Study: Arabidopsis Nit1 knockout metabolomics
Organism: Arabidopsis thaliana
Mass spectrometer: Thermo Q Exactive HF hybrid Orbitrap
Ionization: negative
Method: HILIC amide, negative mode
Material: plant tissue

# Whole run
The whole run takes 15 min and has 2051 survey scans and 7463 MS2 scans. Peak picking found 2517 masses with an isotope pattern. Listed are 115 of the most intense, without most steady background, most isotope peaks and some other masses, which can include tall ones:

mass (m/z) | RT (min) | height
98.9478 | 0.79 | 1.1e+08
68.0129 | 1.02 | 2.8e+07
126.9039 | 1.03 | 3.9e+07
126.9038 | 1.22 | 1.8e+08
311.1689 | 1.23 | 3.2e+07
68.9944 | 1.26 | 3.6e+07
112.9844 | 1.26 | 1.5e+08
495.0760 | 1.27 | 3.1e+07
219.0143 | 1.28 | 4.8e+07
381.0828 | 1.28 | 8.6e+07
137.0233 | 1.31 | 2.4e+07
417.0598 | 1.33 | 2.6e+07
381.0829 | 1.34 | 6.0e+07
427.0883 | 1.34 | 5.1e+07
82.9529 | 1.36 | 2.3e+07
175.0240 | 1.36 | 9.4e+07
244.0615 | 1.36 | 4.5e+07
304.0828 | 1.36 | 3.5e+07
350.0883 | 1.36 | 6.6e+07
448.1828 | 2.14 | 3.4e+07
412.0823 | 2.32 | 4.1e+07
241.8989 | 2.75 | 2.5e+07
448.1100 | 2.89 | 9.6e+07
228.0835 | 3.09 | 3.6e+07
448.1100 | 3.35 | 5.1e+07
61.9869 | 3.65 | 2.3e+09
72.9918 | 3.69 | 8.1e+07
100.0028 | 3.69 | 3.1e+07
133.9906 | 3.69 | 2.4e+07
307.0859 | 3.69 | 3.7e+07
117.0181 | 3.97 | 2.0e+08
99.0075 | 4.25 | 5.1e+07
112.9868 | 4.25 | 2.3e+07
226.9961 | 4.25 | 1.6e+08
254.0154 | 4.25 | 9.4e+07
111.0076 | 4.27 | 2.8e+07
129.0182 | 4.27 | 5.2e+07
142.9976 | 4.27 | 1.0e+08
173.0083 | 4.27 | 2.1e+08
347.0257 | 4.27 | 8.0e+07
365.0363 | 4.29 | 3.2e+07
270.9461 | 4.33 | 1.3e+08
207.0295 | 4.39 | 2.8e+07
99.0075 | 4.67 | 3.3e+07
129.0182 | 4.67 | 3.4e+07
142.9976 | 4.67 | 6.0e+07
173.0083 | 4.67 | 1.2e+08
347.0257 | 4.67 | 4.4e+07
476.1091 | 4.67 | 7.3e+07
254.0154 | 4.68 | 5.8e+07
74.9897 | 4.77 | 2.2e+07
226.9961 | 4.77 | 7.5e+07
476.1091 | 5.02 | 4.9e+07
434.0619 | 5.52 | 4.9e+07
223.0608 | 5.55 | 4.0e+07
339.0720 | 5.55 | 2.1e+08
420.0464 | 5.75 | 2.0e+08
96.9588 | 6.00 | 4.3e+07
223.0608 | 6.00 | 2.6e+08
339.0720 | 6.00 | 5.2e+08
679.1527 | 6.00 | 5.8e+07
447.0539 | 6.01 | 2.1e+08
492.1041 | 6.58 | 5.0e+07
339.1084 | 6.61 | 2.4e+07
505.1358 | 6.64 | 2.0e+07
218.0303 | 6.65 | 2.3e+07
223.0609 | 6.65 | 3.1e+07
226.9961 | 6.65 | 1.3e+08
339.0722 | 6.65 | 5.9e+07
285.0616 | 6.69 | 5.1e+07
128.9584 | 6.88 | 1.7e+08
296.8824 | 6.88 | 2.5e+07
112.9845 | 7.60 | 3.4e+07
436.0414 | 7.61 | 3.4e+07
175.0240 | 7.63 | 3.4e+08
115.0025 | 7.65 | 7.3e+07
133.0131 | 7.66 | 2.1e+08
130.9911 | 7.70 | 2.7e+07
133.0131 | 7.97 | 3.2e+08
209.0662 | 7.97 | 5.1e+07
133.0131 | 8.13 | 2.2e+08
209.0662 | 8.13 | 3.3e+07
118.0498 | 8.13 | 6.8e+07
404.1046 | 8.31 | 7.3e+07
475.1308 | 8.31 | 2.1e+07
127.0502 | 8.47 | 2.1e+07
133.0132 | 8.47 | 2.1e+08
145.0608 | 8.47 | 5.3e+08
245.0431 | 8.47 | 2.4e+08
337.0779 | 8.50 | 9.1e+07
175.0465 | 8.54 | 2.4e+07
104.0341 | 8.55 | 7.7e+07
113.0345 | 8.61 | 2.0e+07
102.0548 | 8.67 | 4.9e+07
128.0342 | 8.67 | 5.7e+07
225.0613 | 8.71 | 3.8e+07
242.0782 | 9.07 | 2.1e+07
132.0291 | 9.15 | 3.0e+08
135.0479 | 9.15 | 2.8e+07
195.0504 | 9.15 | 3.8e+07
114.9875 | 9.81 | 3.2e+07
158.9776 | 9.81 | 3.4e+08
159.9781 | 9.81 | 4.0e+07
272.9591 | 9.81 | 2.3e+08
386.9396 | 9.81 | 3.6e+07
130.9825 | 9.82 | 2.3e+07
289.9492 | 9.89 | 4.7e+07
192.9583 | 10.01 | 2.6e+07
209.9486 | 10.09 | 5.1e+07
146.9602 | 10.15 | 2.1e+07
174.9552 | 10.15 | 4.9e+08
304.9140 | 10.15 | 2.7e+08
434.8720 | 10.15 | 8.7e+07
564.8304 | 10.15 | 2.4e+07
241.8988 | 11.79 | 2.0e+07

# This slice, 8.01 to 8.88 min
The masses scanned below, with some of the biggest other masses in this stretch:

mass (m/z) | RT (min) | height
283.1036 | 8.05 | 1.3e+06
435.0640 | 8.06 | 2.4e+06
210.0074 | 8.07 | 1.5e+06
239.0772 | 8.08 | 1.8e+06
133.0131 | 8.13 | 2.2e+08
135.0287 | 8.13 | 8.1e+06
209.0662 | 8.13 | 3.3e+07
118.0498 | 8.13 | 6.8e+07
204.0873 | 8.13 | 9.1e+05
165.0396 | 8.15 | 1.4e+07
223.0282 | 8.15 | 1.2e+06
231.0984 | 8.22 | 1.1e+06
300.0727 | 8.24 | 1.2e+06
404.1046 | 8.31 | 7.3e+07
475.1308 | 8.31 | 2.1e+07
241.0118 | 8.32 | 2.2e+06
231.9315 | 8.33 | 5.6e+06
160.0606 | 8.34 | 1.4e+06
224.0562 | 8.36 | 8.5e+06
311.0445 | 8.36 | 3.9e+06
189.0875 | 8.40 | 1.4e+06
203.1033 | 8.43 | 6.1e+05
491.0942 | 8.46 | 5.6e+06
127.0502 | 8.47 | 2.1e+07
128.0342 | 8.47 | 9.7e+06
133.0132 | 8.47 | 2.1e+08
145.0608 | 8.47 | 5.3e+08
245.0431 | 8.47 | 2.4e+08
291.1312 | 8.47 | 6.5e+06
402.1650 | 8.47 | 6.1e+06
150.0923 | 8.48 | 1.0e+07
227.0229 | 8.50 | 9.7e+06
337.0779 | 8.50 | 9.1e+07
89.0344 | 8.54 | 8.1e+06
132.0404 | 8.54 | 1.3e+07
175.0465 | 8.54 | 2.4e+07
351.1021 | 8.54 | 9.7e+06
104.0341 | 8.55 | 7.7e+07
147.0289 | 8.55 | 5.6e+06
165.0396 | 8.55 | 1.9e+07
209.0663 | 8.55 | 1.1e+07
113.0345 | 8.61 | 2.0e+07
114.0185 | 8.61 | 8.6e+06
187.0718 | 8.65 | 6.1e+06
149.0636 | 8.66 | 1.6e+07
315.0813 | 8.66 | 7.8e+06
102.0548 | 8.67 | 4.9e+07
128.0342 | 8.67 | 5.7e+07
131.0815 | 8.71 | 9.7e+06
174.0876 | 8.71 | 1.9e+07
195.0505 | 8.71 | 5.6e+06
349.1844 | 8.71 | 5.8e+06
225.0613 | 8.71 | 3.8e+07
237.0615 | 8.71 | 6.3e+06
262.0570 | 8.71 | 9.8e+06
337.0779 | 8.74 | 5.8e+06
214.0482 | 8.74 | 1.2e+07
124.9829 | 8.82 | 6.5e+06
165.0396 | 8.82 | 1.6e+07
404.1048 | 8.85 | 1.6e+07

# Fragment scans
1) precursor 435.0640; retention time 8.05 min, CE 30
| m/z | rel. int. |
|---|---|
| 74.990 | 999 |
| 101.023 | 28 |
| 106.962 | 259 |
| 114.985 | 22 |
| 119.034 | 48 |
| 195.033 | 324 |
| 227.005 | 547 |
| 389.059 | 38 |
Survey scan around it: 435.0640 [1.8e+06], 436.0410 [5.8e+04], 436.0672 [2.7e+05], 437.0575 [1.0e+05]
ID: The ion is C13H23O12S2-. (p = 0.95).
Fragment ions: 195.033 = C6H11O5S-; 119.034 = C4H7O4-; 106.962 = C2H3OS2-; 74.990 = C2H3OS-

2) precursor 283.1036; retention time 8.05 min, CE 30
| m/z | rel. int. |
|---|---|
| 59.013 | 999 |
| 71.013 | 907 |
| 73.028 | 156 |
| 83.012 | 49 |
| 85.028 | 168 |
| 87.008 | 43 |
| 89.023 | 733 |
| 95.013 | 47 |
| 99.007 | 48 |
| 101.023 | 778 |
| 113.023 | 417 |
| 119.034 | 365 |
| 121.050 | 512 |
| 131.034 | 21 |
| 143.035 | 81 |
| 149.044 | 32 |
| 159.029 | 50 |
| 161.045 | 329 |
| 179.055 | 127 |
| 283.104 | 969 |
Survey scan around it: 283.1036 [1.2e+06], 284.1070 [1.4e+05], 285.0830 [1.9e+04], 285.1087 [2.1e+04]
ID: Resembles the [M-H]- spectrum of Trehalose (OCC1OC(OC2OC(CO)C(O)C(O)C2O)C(O)C(O)C1O, m/z 341.1089); the precursor differs by -C2H2O2. Likely C10H20O9, observed as [M-H]-.
Fragment ions: 283.104 = precursor; 179.055 = C6H11O6-; 161.045 = C6H9O5-; 149.044 = C5H9O5-; 143.035 = C6H7O4-; 131.034 = C5H7O4-; 121.050 = C4H9O4-; 119.034 = C4H7O4-; 113.023 = C5H5O3-; 101.023 = C4H5O3-; 99.007 = C4H3O3-; 95.013 = C5H3O2-; 89.023 = C3H5O3-; 87.008 = C3H3O3-; 85.028 = C4H5O2-; 83.012 = C4H3O2-; 73.028 = C3H5O2-; 71.013 = C3H3O2-; 59.013 = C2H3O2-

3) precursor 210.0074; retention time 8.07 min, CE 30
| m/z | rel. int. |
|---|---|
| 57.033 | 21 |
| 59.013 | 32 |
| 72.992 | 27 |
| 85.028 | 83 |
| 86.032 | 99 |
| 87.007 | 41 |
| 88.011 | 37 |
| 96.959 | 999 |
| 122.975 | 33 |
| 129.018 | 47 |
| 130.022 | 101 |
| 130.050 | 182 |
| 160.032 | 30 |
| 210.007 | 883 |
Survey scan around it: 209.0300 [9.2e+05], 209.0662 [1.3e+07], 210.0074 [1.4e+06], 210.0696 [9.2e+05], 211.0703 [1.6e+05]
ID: C5H8NO6S-; most likely C5H9NO6S as [M-H]-. No structure assigned. (p = 0.72).
Fragment ions: 210.007 = precursor; 130.050 = C5H8NO3- (loss of SO3); 129.018 = C5H5O4- (loss of H3NO2S); 96.959 = HO4S-; 87.007 = C3H3O3-; 85.028 = C4H5O2-

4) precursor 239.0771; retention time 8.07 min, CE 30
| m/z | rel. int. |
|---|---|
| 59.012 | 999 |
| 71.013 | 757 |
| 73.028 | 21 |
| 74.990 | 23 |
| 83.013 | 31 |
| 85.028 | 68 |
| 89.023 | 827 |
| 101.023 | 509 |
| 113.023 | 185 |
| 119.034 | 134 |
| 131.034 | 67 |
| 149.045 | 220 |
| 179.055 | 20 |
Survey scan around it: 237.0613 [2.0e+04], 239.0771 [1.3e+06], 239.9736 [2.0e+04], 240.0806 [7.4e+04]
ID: The ion is C8H15O8-. (p = 0.99).
Fragment ions: 149.045 = C5H9O5- (loss of C3H6O3); 131.034 = C5H7O4-; 119.034 = C4H7O4-; 113.023 = C5H5O3-; 101.023 = C4H5O3-; 89.023 = C3H5O3-; 85.028 = C4H5O2-; 71.013 = C3H3O2-; 59.012 = C2H3O2-

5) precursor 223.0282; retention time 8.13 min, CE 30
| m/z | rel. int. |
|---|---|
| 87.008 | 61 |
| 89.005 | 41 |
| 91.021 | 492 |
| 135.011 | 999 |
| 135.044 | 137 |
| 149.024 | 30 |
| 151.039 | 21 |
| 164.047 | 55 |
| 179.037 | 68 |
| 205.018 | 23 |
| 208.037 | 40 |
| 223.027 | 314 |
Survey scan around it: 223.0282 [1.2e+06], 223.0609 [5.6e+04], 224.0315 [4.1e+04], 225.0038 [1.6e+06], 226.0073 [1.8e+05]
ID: C7H11O6S-; most likely C7H12O6S as [M-H]-. No structure assigned. (p = 0.91).
Fragment ions: 223.027 = precursor; 179.037 = C6H11O4S- (loss of CO2); 135.011 = C4H7O3S- (loss of C3H4O3); 91.021 = C3H7OS-; 89.005 = C3H5OS-; 87.008 = C3H3O3-
Ranked candidates for C7H12O6S [M-H]-: O=C(O)C(O)CCSCC(O)C(=O)O (in silico), p=0.14; something else, p=0.86

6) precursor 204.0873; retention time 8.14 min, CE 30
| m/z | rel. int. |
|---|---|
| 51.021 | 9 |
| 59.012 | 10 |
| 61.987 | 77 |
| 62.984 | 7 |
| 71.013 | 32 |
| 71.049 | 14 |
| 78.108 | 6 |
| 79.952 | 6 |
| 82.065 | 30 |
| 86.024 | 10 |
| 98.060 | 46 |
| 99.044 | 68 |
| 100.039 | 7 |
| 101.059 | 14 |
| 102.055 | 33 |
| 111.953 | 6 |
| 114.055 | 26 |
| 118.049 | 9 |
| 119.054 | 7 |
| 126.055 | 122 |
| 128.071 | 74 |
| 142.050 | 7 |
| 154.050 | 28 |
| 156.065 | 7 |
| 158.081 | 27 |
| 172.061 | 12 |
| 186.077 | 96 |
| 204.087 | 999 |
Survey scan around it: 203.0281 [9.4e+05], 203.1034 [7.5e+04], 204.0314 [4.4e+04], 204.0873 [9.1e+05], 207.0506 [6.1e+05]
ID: The ion is C8H14NO5-. (p = 0.98).
Fragment ions: 204.087 = precursor; 186.077 = C8H12NO4- (loss of H2O); 172.061 = C7H10NO4- (loss of CH4O); 158.081 = C7H12NO3- (loss of CH2O2); 156.065 = C7H10NO3- (loss of CH4O2); 154.050 = C7H8NO3-; 142.050 = C6H8NO3- (loss of C2H6O2); 128.071 = C6H10NO2- (loss of C2H4O3); 126.055 = C6H8NO2- (loss of C2H6O3); 118.049 = C4H8NO3- (loss of C4H6O2); 114.055 = C5H8NO2- (loss of C3H6O3); 102.055 = C4H8NO2-; 101.059 = C5H9O2-; 100.039 = C4H6NO2-; 99.044 = C5H7O2-; 98.060 = C5H8NO-; 86.024 = C3H4NO2-; 82.065 = C5H8N-; 71.049 = C4H7O-; 71.013 = C3H3O2-; 59.012 = C2H3O2-

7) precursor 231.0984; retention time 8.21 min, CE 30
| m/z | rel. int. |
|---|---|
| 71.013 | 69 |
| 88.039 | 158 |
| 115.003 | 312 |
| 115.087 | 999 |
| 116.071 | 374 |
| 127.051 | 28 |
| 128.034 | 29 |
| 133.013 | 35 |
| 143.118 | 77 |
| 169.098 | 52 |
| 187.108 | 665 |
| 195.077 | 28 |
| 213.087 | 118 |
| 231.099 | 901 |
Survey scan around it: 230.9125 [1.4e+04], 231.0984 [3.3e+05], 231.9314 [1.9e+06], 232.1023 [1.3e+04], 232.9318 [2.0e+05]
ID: The ion is C9H15N2O5-. (p = 1.00).
Fragment ions: 231.099 = precursor; 213.087 = C9H13N2O4- (loss of H2O); 187.108 = C8H15N2O3- (loss of CO2); 143.118 = C7H15N2O- (loss of C2O4); 116.071 = C5H10NO2-; 115.087 = C5H11N2O-; 115.003 = C4H3O4-; 88.039 = C3H6NO2-; 71.013 = C3H3O2-

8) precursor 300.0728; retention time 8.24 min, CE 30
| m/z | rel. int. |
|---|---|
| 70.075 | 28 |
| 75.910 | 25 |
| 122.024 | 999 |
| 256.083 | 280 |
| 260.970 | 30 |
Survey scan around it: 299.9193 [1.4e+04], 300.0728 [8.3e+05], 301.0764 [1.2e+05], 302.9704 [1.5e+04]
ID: The ion is C12H14NO8-. (p = 0.97).
Fragment ions: 122.024 = C6H4NO2-

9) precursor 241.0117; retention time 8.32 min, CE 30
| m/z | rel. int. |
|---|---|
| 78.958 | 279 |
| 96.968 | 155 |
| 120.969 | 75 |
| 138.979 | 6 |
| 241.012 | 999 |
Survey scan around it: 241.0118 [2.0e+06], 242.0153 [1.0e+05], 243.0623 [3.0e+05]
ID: C6H10O8P-; most likely C6H11O8P as [M-H]-. No structure assigned. (p = 0.99).
Fragment ions: 241.012 = precursor; 120.969 = C2H2O4P-; 96.968 = H2O4P-; 78.958 = O3P-
Ranked candidates for C6H11O8P [M-H]-: O=P1(O)OC2OC(C(O)CO)C(O)C2O1, p=0.16; Inositol cyclic phosphate, O=P1(O)OC2C(O)C(O)C(O)C(O)C2O1, p=0.10; O=P1(O)OC2OC(CO)C(O)C(O)C2O1, p=0.06; something else, p=0.68

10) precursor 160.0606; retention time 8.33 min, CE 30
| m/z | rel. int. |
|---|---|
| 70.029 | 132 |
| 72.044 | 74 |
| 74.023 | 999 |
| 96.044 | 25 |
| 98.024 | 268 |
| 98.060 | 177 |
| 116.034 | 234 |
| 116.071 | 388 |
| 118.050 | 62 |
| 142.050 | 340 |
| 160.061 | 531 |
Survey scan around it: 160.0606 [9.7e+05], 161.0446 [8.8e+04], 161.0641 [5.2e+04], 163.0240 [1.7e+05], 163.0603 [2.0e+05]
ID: [M-H]- of C6H11NO4; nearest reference CC(O)=NC(C(=O)O)C(C)O, or a close isomer.
Fragment ions: 160.061 = precursor; 118.050 = C4H8NO3- (loss of C2H2O); 116.034 = C4H6NO3- (loss of C2H4O); 98.024 = C4H4NO2- (loss of C2H6O2); 74.023 = C2H4NO2- (loss of C4H6O2); 72.044 = C3H6NO- (loss of C3H4O3); 70.029 = C3H4NO- (loss of C3H6O3)

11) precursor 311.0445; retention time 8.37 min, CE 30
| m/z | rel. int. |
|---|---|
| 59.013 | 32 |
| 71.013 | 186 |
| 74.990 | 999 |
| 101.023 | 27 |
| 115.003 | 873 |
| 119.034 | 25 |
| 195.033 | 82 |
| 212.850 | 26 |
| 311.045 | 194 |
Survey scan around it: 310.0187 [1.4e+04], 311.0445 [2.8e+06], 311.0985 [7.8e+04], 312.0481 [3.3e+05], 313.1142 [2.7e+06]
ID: C10H15O9S-; most likely C10H16O9S as [M-H]-. No structure assigned. (p = 0.97).
Fragment ions: 311.045 = precursor; 195.033 = C6H11O5S-; 115.003 = C4H3O4-; 74.990 = C2H3OS-; 71.013 = C3H3O2-
Ranked candidates for C10H16O9S [M-H]-: O=C(O)CC(SC1OC(CO)C(O)C(O)C1O)C(=O)O (in silico), p=0.22; something else, p=0.78

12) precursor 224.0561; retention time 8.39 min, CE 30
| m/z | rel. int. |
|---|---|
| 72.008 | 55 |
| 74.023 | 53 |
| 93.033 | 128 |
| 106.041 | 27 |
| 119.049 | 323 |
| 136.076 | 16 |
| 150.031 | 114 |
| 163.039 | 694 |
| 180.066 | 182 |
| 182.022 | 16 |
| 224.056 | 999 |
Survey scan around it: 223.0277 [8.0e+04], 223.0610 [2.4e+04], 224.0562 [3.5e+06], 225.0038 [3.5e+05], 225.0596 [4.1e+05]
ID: The ion is C10H10NO5-. (p = 1.00).
Fragment ions: 224.056 = precursor; 180.066 = C9H10NO3- (loss of CO2); 163.039 = C9H7O3- (loss of CH3NO2); 119.049 = C8H7O-; 93.033 = C6H5O-; 74.023 = C2H4NO2-; 72.008 = C2H2NO2-

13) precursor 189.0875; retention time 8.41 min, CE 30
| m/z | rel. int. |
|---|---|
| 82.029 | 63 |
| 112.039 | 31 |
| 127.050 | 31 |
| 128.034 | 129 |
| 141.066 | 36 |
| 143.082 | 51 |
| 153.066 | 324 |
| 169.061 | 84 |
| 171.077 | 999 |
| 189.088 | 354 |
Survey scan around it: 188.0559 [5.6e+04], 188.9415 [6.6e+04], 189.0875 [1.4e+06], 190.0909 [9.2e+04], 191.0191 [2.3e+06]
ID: The ion is C7H13N2O4-. (p = 1.00). Likely class: Carboxylic acids and derivatives.
Fragment ions: 189.088 = precursor; 171.077 = C7H11N2O3- (loss of H2O); 153.066 = C7H9N2O2- (loss of 2 H2O); 143.082 = C6H11N2O2- (loss of CH2O2); 128.034 = C5H6NO3- (loss of C2H7NO); 82.029 = C4H4NO-

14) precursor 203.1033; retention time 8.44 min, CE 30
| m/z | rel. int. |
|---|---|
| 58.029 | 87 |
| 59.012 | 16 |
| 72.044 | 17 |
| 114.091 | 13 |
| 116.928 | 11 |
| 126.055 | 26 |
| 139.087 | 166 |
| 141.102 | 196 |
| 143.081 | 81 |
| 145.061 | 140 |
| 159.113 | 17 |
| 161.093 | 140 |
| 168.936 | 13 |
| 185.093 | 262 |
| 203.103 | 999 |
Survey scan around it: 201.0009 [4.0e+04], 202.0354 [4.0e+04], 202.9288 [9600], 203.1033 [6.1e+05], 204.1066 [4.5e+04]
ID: The ion is C8H15N2O4-. (p = 1.00).
Fragment ions: 203.103 = precursor; 185.093 = C8H13N2O3- (loss of H2O); 161.093 = C6H13N2O3- (loss of C2H2O); 159.113 = C7H15N2O2- (loss of CO2); 145.061 = C5H9N2O3- (loss of C3H6O); 143.081 = C6H11N2O2- (loss of C2H4O2); 141.102 = C7H13N2O- (loss of CH2O3); 139.087 = C7H11N2O- (loss of CH2O2 + H2O); 126.055 = C6H8NO2- (loss of C2H7NO2); 114.091 = C6H12NO- (loss of C2H3NO3); 72.044 = C3H6NO-; 59.012 = C2H3O2-; 58.029 = C2H4NO-

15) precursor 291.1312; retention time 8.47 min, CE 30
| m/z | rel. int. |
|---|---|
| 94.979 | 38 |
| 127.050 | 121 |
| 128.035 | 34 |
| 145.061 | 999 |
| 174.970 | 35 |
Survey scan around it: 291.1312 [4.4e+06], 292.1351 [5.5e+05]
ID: The ion is C10H19N4O6-. (p = 1.00).
Fragment ions: 145.061 = C5H9N2O3-; 127.050 = C5H7N2O2-

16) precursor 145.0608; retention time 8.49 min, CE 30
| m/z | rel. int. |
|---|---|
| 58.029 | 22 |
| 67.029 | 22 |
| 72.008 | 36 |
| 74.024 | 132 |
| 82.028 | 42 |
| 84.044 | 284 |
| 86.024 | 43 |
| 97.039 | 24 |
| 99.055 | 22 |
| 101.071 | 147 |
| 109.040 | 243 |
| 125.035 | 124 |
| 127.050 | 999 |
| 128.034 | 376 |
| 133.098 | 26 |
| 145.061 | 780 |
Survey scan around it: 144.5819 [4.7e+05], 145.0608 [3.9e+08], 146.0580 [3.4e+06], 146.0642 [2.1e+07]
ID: Neutral formula C5H10N2O3 ([M-H]-); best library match Glutamine, SMILES NC(=O)CCC(N)C(=O)O. The isomer Ala-gly (CC(N)C(=O)NCC(=O)O) fits about as well.
Fragment ions: 145.061 = precursor; 128.034 = C5H6NO3- (loss of NH3); 127.050 = C5H7N2O2- (loss of H2O); 109.040 = C5H5N2O- (loss of 2 H2O); 101.071 = C4H9N2O- (loss of CO2); 84.044 = C4H6NO- (loss of CH3NO2); 74.024 = C2H4NO2- (loss of C3H5NO); 72.008 = C2H2NO2- (loss of C3H7NO)

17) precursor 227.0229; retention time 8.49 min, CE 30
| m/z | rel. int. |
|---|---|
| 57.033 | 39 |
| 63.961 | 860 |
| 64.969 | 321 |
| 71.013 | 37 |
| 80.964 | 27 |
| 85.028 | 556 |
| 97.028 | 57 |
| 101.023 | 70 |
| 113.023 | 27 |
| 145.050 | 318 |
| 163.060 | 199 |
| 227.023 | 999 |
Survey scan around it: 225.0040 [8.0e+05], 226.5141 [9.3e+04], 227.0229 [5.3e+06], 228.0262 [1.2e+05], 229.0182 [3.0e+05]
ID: C6H11O7S-; most likely C6H12O7S as [M-H]-. No structure assigned. (p = 0.98). Likely class: Organooxygen compounds.
Fragment ions: 227.023 = precursor; 163.060 = C6H11O5- (loss of O2S); 145.050 = C6H9O4- (loss of H2O3S); 101.023 = C4H5O3-; 97.028 = C5H5O2-; 85.028 = C4H5O2-; 71.013 = C3H3O2-; 64.969 = HO2S-; 57.033 = C3H5O-
Ranked candidates for C6H12O7S [M-H]-: 3,4,5-trihydroxy-6-(hydroxymethyl)oxane-2-sulfinic acid, O=S(O)C1OC(CO)C(O)C(O)C1O, p=0.35; O=S(O)OC(CO)C1OCC(O)C1O, p=0.07; O=S(O)OC1C(CO)OCC(O)C1O (in silico), p=0.03; something else, p=0.55

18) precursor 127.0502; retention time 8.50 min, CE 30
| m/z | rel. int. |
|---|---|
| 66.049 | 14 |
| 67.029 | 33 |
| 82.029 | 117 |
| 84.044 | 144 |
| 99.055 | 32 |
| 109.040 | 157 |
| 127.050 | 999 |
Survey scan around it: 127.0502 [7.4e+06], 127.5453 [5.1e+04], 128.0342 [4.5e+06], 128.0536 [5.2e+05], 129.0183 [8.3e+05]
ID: Appears at about the same time as scan 16, and the two masses fit one molecule, C5H10N2O3, as [M-H]- there and [M-H-H2O]- here. That would make the ion C5H7N2O2-.
Fragment ions: 127.050 = precursor; 109.040 = C5H5N2O- (loss of H2O); 99.055 = C4H7N2O- (loss of CO); 84.044 = C4H6NO- (loss of HNCO); 82.029 = C4H4NO- (loss of CH3NO); 67.029 = C3H3N2- (loss of C2H4O2)

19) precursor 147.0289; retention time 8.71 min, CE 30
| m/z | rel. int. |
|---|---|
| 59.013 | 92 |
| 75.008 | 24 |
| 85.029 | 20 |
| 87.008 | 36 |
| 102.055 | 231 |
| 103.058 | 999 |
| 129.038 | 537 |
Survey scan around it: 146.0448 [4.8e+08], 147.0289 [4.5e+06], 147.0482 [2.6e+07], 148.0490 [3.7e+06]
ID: The ion is C5H7O5-. Some main peaks are unassigned, so the spectrum may be mixed. The spectrum may be mixed.

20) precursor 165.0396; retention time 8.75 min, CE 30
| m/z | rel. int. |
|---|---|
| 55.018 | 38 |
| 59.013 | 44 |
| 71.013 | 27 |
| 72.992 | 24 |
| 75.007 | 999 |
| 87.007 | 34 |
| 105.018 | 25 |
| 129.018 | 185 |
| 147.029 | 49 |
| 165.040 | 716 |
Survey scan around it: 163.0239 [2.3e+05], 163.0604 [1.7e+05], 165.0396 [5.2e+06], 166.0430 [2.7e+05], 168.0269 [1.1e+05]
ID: Likely Xylonic acid, O=C(O)C(O)C(O)C(O)CO (C5H10O6, [M-H]-). (p = 0.79).
Fragment ions: 165.040 = precursor; 147.029 = C5H7O5- (loss of H2O); 129.018 = C5H5O4- (loss of 2 H2O); 75.007 = C2H3O3- (loss of C3H6O3); 59.013 = C2H3O2- acetate or sugar cross-ring ion
Ranked candidates for C5H10O6 [M-H]-: Xylonic acid, O=C(O)C(O)C(O)C(O)CO, p=0.79; something else, p=0.21

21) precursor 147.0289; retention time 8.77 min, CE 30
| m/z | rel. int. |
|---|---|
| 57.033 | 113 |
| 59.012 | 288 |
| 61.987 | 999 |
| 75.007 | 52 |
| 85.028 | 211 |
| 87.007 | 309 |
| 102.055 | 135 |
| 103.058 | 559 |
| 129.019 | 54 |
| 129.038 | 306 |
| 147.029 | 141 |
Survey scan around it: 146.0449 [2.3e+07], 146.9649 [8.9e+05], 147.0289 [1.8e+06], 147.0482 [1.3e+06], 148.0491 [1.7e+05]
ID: The ion is C5H7O5-. Some main peaks are unassigned, so the spectrum may be mixed. The spectrum may be mixed.

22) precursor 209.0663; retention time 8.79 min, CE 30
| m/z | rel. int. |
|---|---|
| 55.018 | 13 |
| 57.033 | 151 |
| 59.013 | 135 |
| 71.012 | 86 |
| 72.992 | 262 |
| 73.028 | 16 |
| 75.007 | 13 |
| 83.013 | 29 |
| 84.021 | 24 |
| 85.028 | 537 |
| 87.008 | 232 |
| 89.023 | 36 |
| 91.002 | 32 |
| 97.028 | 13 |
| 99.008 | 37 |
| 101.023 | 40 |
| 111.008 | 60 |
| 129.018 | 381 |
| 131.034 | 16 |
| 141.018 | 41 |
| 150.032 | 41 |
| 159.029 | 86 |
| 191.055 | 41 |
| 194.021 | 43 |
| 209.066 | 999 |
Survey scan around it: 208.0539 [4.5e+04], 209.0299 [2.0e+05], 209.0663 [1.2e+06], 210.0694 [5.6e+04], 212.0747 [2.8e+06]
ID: The ion is C7H13O7-. (p = 1.00).
Fragment ions: 209.066 = precursor; 191.055 = C7H11O6- (loss of H2O); 159.029 = C6H7O5-; 141.018 = C6H5O4-; 129.018 = C5H5O4-; 111.008 = C5H3O3-; 101.023 = C4H5O3-; 99.008 = C4H3O3-; 91.002 = C2H3O4-; 89.023 = C3H5O3-; 87.008 = C3H3O3-; 85.028 = C4H5O2-; 83.013 = C4H3O2-; 72.992 = C2HO3-; 71.012 = C3H3O2-; 59.013 = C2H3O2-; 57.033 = C3H5O-

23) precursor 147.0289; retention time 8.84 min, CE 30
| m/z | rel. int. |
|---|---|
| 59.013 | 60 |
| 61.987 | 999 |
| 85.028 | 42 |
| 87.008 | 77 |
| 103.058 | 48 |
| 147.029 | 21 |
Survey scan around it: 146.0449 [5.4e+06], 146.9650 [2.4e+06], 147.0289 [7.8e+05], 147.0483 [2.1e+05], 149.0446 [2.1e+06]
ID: The ion is C5H7O5-. Some main peaks are unassigned, so the spectrum may be mixed. The spectrum may be mixed.

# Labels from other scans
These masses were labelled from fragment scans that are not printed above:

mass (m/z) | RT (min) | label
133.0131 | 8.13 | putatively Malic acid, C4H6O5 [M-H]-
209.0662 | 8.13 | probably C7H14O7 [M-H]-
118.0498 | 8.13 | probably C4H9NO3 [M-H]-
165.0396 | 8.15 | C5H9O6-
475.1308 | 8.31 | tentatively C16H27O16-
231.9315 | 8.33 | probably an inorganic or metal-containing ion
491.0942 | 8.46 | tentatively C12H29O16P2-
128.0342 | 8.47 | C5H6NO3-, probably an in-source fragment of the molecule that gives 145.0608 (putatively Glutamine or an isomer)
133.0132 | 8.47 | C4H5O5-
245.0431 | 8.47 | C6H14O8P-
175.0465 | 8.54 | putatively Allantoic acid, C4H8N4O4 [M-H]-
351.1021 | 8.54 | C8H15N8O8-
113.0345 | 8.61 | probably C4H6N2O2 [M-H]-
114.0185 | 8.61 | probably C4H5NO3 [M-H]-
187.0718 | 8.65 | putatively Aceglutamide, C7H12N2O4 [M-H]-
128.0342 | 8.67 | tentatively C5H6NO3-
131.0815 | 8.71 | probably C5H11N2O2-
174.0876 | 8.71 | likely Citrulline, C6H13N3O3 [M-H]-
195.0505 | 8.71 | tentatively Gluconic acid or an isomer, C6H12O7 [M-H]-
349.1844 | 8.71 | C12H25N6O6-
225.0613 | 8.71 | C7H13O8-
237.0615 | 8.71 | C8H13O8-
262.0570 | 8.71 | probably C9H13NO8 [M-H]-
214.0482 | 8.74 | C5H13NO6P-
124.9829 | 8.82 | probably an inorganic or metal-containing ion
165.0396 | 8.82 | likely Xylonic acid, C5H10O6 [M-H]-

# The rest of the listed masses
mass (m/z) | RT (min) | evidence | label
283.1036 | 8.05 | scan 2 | probably C10H20O9 [M-H]-
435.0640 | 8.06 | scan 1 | C13H23O12S2-
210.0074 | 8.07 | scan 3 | probably C5H9NO6S [M-H]-
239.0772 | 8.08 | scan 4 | C8H15O8-
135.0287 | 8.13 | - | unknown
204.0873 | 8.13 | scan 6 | C8H14NO5-
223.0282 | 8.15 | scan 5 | probably C7H12O6S [M-H]-
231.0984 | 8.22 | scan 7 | C9H15N2O5-
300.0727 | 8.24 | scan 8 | C12H14NO8-
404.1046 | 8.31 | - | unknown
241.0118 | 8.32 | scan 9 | probably C6H11O8P [M-H]-
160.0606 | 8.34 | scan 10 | tentatively CC(O)=NC(C(=O)O)C(C)O or an isomer, C6H11NO4 [M-H]-
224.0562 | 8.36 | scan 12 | C10H10NO5-
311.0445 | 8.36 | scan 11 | probably C10H16O9S [M-H]-
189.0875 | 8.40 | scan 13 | C7H13N2O4-
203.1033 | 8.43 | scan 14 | C8H15N2O4-
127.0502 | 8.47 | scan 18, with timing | probably [M-H-H2O]- of the molecule that gives 145.0608 (putatively Glutamine or an isomer)
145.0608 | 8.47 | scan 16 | putatively Glutamine or an isomer, C5H10N2O3 [M-H]-
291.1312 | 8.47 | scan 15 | C10H19N4O6-
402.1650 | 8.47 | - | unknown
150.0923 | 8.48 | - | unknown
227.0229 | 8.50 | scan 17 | probably C6H12O7S [M-H]-
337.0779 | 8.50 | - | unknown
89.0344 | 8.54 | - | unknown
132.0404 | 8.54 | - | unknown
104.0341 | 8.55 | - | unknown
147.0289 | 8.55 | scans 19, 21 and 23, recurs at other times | probably C5H7O5- (the spectrum may be mixed) (perhaps background, or a peak's tail)
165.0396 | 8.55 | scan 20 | likely Xylonic acid, C5H10O6 [M-H]-
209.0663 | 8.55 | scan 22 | C7H13O7-
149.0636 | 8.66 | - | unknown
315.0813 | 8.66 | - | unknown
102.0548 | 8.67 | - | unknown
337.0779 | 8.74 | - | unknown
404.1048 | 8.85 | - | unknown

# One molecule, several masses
- At 8.47 min, 3 masses probably come from one molecule, putatively Glutamine or an isomer (C5H10N2O3): 145.0608 [M-H]-, 127.0502 [M-H-H2O]- and 128.0342 fragment.